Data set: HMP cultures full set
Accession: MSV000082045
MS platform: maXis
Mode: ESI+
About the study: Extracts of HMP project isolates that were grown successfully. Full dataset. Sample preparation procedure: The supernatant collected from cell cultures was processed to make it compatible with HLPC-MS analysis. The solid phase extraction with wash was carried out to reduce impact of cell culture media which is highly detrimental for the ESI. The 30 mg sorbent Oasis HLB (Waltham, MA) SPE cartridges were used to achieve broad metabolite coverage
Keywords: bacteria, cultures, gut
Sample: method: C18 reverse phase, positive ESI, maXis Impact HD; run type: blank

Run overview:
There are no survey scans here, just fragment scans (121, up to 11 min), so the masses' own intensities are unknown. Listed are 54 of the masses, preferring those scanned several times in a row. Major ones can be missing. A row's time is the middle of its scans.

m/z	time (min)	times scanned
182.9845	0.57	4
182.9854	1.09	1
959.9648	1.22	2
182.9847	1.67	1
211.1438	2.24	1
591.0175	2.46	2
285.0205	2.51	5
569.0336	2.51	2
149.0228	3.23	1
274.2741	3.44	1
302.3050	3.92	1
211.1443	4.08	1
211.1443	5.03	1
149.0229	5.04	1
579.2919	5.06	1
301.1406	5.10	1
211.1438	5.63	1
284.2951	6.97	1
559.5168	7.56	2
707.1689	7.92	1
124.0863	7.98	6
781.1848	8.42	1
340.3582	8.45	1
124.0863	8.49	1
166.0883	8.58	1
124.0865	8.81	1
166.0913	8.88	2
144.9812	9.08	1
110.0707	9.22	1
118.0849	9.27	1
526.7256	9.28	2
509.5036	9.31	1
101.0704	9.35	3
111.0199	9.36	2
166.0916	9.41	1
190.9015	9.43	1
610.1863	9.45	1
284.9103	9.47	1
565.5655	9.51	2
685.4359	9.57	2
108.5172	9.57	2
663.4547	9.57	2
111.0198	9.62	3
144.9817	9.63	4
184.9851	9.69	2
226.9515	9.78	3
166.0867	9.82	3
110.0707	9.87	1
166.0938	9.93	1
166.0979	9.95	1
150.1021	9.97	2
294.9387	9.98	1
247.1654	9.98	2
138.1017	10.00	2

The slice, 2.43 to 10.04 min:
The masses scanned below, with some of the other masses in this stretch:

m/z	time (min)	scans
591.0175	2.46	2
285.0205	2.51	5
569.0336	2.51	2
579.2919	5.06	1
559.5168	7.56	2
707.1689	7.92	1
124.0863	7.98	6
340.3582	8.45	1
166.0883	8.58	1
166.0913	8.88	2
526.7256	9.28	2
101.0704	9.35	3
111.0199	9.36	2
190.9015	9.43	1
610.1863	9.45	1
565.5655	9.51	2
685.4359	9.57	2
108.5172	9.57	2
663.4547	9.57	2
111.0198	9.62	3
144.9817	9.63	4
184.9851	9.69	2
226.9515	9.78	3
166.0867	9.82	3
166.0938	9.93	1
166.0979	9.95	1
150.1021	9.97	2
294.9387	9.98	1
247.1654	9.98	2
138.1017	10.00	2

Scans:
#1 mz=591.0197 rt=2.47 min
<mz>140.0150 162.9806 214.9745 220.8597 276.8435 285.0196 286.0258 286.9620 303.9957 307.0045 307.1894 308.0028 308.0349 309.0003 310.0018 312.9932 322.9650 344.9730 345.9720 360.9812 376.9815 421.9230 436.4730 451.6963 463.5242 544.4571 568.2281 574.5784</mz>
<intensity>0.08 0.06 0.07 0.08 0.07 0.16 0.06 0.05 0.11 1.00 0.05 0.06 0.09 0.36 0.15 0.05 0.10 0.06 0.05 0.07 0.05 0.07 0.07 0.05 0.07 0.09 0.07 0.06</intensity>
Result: Tentative composition C20H18Cl2N8NaO4S2+. This scan alone may not settle the call. Confidence 0.78.

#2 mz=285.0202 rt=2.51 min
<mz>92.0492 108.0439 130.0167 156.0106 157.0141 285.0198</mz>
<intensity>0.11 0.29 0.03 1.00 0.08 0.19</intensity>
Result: Putatively Sulfachloropyridazine (C10H9ClN4O2S, [M+H]+): Nc1ccc(S(=O)(=O)Nc2ccc(Cl)nn2)cc1 The spectrum does not separate it from Sulfaclozine (Nc1ccc(S(=O)(=O)Nc2cncc(Cl)n2)cc1).
Peak assignments:
  m/z 285.0198 C10H10ClN4O2S+ precursor
  m/z 156.0106 C6H6NO2S+ loss of C4H4ClN3
  m/z 130.0167 C4H5ClN3+ loss of C6H5NO2S
  m/z 108.0439 C6H6NO+ loss of C4H4ClN3OS
  m/z 92.0492 C6H6N+ loss of C4H4ClN3O2S

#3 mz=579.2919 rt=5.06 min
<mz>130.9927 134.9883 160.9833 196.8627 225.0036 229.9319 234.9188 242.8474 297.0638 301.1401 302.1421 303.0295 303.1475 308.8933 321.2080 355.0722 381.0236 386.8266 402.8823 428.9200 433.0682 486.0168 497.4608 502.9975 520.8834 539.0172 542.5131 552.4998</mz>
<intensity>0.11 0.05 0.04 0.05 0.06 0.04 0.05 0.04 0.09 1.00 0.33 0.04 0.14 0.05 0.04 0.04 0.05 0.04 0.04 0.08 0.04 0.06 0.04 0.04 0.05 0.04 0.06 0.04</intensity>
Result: Tentative composition C32H44NaO8+. Confidence 0.57.
Peak assignments:
  m/z 301.1401 C16H22NaO4+
  m/z 225.0036 C9H5O7+

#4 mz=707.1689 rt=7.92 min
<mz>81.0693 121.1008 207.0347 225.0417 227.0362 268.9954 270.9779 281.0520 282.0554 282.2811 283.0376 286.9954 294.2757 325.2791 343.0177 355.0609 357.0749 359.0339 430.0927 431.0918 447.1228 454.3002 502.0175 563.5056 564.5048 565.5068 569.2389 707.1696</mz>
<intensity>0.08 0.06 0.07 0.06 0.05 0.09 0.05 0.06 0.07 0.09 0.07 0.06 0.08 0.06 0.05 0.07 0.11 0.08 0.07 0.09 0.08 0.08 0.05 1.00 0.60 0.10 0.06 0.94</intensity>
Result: Low-mass fragments fit 121.1008 C9H13+, 81.0693 C6H9+.

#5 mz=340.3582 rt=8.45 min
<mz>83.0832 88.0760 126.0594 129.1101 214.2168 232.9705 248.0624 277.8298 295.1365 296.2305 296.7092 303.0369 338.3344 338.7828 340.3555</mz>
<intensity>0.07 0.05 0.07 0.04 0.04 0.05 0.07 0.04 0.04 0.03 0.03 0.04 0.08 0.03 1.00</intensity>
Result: Tentative composition C22H46NO+. This scan alone may not settle the call.

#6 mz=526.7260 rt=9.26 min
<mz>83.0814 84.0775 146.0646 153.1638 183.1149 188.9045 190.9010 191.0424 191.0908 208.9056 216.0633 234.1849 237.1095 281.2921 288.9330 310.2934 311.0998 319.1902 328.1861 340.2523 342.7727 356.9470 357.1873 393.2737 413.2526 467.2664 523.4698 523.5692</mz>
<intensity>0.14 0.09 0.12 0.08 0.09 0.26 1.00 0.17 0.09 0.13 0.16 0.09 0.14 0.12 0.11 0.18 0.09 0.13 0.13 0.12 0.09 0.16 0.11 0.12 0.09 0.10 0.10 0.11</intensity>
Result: Reads as inorganic or metal-containing ion. This scan alone may not settle the call. Confidence 0.70.

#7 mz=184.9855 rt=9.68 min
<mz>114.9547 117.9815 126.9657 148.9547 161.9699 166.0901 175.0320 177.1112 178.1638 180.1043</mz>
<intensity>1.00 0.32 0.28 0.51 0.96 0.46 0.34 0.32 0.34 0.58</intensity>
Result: Reads as inorganic or metal-containing ion. This scan alone may not settle the call. Confidence 0.77.

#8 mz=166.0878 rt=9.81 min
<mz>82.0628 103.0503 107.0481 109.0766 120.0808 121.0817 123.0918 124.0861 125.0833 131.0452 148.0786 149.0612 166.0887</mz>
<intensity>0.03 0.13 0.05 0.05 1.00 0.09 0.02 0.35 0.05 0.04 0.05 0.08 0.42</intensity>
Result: [M+H]+ of C9H11NO2, probably Phenylalanine, NC(Cc1ccccc1)C(=O)O. Confidence 0.88. Class: Carboxylic acids and derivatives.
Peak assignments:
  m/z 120.0808 C8H10N+ phenylalanine immonium
  m/z 107.0481 C7H7O+ loss of C2H5NO
Chance of each structure for C9H11NO2 [M+H]+:
  Phenylalanine, NC(Cc1ccccc1)C(=O)O, p=0.88
  something else, p=0.12

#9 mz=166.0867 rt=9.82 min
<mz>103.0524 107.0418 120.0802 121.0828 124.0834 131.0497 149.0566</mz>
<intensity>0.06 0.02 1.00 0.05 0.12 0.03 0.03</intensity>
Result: [M+H]+ of C9H11NO2, probably Phenylalanine, NC(Cc1ccccc1)C(=O)O. Confidence 0.82. Class: Carboxylic acids and derivatives. This scan alone may not settle the call.
Peak assignments:
  m/z 120.0802 C8H10N+ phenylalanine immonium
Chance of each structure for C9H11NO2 [M+H]+:
  Phenylalanine, NC(Cc1ccccc1)C(=O)O, p=0.82
  something else, p=0.18

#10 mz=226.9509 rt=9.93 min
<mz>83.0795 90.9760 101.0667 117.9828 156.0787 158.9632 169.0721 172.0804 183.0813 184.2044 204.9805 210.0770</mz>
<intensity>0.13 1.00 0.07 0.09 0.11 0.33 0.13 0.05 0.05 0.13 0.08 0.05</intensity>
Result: Reads as salt cluster ion. Confidence 0.97.

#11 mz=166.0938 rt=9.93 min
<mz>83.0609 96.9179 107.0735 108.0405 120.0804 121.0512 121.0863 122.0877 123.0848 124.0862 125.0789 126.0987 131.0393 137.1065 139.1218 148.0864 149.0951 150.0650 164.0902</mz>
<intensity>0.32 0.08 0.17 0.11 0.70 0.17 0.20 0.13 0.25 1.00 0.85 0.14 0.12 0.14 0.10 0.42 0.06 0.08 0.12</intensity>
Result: Low-mass fragments fit 83.0609 C4H7N2+.

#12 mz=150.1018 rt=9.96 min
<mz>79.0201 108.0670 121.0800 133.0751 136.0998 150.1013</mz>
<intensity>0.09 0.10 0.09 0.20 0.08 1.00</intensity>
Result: C8H12N3+; most likely C8H11N3 as [M+H]+. No structure assigned. Confidence 0.90.
Peak assignments:
  m/z 150.1013 C8H12N3+ precursor
  m/z 133.0751 C8H9N2+ loss of NH3
  m/z 108.0670 C6H8N2+•
Chance of each structure for C8H11N3 [M+H]+:
  1,2,3,4-tetrahydroquinoxalin-6-amine, Nc1ccc2c(c1)NCCN2, p=0.24
  5,6-dihydro-1H-pyrrolo[2,3-c]pyridin-2-ylmethanamine, NCc1cc2c([nH]1)=CNCC=2, p=0.06
  4-methyl-1,2,3,4-tetrahydropyrido[2,3-d]pyrimidine, CC1NCNc2ncccc21, p=0.05
  3,5,8-triazatricyclo[5.2.2.02,6]undeca-2(6),3-diene, c1nc2c([nH]1)C1CCC2CN1, p=0.04
  something else, p=0.61

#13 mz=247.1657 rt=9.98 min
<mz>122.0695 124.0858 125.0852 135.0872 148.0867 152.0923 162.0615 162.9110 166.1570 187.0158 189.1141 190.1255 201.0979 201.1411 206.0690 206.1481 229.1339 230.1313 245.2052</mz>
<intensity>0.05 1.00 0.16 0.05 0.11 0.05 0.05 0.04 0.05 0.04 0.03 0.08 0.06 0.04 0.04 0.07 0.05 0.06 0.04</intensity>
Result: Tentative composition C12H19N6+. This scan alone may not settle the call. Confidence 0.90.
Peak assignments:
  m/z 152.0923 C6H10N5+ loss of C6H9N
  m/z 148.0867 C8H10N3+ loss of C4H9N3
  m/z 124.0858 C6H10N3+ loss of C6H9N3

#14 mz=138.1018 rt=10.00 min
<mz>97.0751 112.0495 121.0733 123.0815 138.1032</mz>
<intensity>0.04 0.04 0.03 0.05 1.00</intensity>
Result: Tentative composition C7H12N3+.

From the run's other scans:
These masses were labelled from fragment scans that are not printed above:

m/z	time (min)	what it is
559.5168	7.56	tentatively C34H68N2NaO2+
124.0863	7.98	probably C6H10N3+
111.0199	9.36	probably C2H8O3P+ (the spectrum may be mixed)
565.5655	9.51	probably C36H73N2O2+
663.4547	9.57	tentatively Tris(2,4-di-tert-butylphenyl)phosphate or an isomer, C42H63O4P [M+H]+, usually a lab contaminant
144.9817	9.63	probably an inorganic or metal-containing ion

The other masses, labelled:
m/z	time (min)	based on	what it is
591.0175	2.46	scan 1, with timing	probably [2M+Na]+ of the molecule that gives 285.0205 (putatively Sulfachloropyridazine or an isomer), often an added standard
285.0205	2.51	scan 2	putatively Sulfachloropyridazine or an isomer, C10H9ClN4O2S [M+H]+, often an added standard
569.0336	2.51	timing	probably [2M+H]+ of the molecule that gives 285.0205 (putatively Sulfachloropyridazine or an isomer), often an added standard
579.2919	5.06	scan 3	tentatively C32H44NaO8+
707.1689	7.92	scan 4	no label
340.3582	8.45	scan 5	tentatively C22H46NO+
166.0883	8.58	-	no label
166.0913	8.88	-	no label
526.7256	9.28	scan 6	probably an inorganic or metal-containing ion
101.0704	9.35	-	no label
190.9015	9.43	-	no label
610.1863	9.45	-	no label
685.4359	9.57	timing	probably [M+Na]+ of the molecule that gives 663.4547 (tentatively Tris(2,4-di-tert-butylphenyl)phosphate or an isomer), usually a lab contaminant
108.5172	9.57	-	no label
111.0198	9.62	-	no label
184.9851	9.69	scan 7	probably an inorganic or metal-containing ion
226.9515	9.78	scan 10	probably a salt cluster ion
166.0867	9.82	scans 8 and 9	likely Phenylalanine, C9H11NO2 [M+H]+
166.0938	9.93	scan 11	no label
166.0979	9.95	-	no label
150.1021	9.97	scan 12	probably C8H11N3 [M+H]+
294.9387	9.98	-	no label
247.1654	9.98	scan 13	tentatively C12H19N6+
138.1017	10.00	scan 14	tentatively C7H12N3+

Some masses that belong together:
- At 2.51 min, 3 masses probably come from one molecule, putatively Sulfachloropyridazine or an isomer (C10H9ClN4O2S), often an added standard: 285.0205 [M+H]+, 569.0336 [2M+H]+ and 591.0175 [2M+Na]+.
- At 9.57 min, 2 masses probably come from one molecule, tentatively Tris(2,4-di-tert-butylphenyl)phosphate or an isomer (C42H63O4P), usually a lab contaminant: 663.4547 [M+H]+ and 685.4359 [M+Na]+.